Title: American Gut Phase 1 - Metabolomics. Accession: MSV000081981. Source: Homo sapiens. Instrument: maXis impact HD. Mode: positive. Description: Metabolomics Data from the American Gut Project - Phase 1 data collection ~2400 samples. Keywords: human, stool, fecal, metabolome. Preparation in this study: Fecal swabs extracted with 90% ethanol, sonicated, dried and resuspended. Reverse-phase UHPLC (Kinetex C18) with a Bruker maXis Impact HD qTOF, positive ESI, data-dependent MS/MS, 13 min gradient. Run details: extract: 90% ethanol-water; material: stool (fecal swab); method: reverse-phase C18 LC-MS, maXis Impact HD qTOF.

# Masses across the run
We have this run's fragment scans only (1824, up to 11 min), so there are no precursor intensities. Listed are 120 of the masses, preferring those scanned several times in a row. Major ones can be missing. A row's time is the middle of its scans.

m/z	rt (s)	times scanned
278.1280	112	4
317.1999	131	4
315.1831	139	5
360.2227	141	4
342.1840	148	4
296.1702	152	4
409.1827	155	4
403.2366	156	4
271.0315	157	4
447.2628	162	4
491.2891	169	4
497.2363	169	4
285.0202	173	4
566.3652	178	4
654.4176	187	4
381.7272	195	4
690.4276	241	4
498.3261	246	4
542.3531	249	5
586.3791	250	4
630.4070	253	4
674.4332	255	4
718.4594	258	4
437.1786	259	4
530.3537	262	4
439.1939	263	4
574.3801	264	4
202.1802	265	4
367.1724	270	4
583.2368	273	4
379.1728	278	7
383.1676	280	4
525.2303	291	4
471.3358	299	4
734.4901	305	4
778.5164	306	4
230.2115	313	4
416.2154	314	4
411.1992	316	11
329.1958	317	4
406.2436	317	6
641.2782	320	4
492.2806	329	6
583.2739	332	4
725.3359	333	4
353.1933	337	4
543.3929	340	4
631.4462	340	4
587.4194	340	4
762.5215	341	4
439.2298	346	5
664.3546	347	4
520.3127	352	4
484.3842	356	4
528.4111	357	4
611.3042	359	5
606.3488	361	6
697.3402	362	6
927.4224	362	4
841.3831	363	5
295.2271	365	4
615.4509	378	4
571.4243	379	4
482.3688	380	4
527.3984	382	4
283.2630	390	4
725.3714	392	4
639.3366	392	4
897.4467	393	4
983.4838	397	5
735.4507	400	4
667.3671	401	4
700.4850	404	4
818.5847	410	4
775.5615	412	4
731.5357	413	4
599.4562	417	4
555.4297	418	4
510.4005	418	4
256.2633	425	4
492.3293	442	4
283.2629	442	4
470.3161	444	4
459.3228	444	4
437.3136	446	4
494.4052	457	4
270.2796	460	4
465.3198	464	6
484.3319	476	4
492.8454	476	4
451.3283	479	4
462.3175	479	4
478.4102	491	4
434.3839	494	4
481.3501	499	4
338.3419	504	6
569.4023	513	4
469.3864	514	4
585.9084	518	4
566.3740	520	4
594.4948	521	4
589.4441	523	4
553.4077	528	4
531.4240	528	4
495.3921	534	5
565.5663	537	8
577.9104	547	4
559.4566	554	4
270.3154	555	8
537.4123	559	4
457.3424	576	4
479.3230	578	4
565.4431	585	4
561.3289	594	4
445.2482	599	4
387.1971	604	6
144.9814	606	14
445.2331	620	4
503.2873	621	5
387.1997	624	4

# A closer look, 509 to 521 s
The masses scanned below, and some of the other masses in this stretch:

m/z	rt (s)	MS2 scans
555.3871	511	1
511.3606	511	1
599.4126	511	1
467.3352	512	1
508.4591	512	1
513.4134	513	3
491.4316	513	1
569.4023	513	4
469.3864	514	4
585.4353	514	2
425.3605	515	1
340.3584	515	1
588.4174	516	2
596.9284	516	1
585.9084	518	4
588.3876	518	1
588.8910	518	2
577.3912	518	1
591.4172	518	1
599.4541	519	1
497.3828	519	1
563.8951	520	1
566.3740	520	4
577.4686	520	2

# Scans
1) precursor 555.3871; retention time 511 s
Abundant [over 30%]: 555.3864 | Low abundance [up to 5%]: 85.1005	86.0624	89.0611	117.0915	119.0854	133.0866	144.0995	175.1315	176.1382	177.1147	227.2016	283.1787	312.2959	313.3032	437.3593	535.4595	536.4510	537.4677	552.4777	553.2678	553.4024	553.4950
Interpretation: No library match. Formula: undetermined. Low-mass fragments fit 119.0854 C9H11+, 117.0915 C6H13O2+, 85.1005 C6H13+.

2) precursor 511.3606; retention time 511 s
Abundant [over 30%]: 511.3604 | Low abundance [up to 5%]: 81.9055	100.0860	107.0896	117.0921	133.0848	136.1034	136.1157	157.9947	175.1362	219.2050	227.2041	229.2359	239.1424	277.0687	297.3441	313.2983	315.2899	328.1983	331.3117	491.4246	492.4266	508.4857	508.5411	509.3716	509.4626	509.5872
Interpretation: Ion formula probably C27H52NaO7+. Another ion of the same compound would help confirm this.

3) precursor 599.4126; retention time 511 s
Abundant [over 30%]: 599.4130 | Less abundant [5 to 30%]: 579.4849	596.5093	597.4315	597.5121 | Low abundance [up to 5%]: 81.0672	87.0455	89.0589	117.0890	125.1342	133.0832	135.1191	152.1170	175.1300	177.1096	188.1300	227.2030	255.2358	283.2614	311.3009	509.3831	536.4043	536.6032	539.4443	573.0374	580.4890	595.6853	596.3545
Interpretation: Ion formula probably C33H59O9+. A better scan would help confirm this.

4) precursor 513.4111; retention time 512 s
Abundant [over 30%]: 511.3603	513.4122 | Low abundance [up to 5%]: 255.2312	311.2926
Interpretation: Ion formula probably C28H58NaO6+. Another ion of the same compound would help confirm this. Some main peaks are unassigned, so the spectrum may be mixed.

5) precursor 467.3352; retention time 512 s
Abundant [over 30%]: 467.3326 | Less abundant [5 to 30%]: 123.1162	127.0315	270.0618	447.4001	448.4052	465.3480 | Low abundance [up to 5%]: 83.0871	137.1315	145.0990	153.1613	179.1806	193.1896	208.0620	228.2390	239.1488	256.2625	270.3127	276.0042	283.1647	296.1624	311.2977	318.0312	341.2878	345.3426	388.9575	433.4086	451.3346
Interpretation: Ion formula probably C25H48NaO6+. Another ion of the same compound would help confirm this.

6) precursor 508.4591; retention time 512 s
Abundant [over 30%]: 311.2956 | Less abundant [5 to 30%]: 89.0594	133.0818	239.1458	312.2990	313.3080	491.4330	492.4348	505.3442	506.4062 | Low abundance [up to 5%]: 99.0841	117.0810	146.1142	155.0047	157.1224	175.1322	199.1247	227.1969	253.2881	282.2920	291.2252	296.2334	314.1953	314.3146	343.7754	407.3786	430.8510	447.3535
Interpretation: Ion formula probably C28H62NO6+. Another ion of the same compound would help confirm this. Some main peaks are unassigned, so the spectrum may be mixed.

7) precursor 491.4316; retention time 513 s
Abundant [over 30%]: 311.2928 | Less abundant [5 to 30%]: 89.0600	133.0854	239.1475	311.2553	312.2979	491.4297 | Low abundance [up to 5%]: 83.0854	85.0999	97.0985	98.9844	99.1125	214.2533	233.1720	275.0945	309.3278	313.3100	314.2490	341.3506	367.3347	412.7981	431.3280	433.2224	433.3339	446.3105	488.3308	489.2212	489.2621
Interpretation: The ion is C28H59O6+. A better scan would help confirm this. Some main peaks are unassigned, so the spectrum may be mixed.

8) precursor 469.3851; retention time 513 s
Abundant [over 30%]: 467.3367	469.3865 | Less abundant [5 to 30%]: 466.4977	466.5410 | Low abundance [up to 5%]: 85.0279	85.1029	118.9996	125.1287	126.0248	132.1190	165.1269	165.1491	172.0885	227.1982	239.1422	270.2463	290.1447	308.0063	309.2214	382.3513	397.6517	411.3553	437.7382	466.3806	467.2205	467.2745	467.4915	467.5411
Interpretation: Ion formula probably C26H54NaO5+. Another ion of the same compound would help confirm this.

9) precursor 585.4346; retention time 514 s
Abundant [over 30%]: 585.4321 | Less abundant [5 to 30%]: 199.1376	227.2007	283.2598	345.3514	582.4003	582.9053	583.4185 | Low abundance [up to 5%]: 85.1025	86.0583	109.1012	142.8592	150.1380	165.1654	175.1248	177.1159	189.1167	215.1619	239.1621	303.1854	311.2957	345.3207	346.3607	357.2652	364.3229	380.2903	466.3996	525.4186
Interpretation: Ion formula probably C31H62NaO8+. A better scan would help confirm this.

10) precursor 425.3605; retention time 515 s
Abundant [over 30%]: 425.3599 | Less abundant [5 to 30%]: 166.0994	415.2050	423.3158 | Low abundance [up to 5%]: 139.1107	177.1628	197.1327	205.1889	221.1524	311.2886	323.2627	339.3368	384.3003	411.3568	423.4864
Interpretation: Ion formula probably C26H49O4+. A better scan would help confirm this.

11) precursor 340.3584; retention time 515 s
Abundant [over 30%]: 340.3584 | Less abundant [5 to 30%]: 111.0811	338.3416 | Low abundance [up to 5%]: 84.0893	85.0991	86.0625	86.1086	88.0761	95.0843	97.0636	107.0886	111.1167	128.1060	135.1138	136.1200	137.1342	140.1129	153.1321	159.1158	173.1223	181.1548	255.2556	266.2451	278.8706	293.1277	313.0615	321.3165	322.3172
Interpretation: Ion formula probably C22H46NO+. A better scan would help confirm this.

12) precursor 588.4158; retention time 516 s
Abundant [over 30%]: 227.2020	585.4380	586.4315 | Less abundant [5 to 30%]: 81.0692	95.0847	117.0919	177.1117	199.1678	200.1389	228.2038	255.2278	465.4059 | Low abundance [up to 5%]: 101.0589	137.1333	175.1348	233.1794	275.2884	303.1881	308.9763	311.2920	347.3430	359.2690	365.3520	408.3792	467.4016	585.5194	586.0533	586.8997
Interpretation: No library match. Formula: undetermined. Low-mass fragments fit 95.0847 C7H11+, 81.0692 C6H9+.

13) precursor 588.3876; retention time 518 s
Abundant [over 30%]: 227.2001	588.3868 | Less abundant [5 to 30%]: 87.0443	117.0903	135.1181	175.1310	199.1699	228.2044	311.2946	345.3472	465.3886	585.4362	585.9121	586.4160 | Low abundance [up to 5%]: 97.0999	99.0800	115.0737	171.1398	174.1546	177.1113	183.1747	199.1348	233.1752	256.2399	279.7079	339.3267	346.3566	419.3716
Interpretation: Ion formula probably C34H54NO7+. A better scan would help confirm this. Confidence 0.74.
Fragment ions: 87.0443 = C4H7O2+ | 99.0800 = C6H11O+ | 117.0903 = C6H13O2+ | 183.1747 = C12H23O+ | 199.1699 = C12H23O2+ | 227.2001 = C14H27O2+ | 311.2946 = C20H39O2+ | 588.3868 = precursor
Chance of each structure for C34H50O7 [M+NH4]+: carbenoxolone, CC1(C(=O)O)CCC2(C)CCC3(C)C(=CC(=O)C4C5(C)CCC(OC(=O)CCC(=O)O)C(C)(C)C5CCC43C)C2C1, p=0.22 | none of these, p=0.78

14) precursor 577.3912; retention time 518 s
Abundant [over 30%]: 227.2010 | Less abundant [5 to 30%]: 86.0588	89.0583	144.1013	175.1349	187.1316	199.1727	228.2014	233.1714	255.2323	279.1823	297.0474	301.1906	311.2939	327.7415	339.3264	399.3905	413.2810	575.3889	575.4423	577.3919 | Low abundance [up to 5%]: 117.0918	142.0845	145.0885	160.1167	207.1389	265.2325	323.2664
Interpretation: Ion formula probably C30H57O10+. A better scan would help confirm this. Confidence 0.78.
Fragment ions: 117.0918 = C6H13O2+ | 187.1316 = C10H19O3+ | 227.2010 = C14H27O2+ | 255.2323 = C16H31O2+ | 311.2939 = C20H39O2+ | 339.3264 = C22H43O2+ | 577.3919 = precursor
Chance of each structure for C30H56O10 [M+H]+: C=C(C)C(=O)OCCOCCOCCOCCOCCOCCOCCOC(=O)CCCCCCCCCCC, p=0.10 | CCCCCCCCCCCC(O)CC(=O)OC(CCCCCCC)CC(=O)OC1OC(CO)C(O)C(O)C1O, p=0.08 | CCCCCCCCCCCC(CC(=O)OC(=O)CC(O)CCCCCCC)OC1OC(CO)C(O)C(O)C1O, p=0.03 | none of these, p=0.79

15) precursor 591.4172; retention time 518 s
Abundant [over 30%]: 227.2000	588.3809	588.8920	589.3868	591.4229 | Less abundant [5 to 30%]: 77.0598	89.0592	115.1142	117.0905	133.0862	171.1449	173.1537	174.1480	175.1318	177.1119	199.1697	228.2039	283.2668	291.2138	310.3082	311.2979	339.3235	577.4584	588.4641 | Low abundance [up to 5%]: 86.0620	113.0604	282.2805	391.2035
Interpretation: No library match. Formula: undetermined. Low-mass fragments fit 173.1537 C10H21O2+, 89.0592 C4H9O2+, 77.0598 C3H9O2+.

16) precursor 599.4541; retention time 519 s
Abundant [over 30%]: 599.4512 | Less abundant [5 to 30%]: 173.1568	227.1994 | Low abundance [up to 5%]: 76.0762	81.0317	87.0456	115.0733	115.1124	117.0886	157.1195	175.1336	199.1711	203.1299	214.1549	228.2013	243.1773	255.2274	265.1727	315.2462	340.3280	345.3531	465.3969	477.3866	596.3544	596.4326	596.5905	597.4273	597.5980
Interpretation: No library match. Formula: undetermined. Low-mass fragments fit 115.1124 C7H15O+, 76.0762 C3H10NO+.

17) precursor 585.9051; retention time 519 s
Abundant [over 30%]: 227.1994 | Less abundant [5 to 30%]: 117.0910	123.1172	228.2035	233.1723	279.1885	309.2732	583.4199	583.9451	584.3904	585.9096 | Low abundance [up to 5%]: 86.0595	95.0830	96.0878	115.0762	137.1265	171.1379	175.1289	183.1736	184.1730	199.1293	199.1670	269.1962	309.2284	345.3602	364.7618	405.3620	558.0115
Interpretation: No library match. Formula: undetermined. Low-mass fragments fit 123.1172 C9H15+, 117.0910 C6H13O2+.

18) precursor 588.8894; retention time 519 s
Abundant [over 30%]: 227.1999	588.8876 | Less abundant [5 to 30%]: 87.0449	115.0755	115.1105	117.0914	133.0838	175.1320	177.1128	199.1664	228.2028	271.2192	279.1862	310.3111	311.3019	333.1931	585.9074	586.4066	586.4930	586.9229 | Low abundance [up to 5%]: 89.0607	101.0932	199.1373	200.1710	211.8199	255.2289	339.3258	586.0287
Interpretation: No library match. Formula: undetermined. Low-mass fragments fit 117.0914 C6H13O2+, 115.0755 C6H11O2+.

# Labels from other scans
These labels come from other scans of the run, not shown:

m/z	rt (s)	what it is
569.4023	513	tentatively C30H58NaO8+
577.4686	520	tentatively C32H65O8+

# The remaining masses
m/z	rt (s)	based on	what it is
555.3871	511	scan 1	not assigned
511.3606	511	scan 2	tentatively C27H52NaO7+
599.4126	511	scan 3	tentatively C33H59O9+
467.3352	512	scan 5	tentatively C25H48NaO6+
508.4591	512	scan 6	tentatively C28H62NO6+ (the spectrum may be mixed)
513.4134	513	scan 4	tentatively C28H58NaO6+ (the spectrum may be mixed)
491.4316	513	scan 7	probably C28H59O6+ (the spectrum may be mixed)
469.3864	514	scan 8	tentatively C26H54NaO5+
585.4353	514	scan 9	tentatively C31H62NaO8+
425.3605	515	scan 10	tentatively C26H49O4+
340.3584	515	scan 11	tentatively C22H46NO+
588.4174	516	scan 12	not assigned
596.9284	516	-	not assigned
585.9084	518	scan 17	not assigned
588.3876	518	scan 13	tentatively C34H54NO7+
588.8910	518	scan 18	not assigned
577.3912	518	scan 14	tentatively C30H57O10+
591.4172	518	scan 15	not assigned
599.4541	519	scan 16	not assigned
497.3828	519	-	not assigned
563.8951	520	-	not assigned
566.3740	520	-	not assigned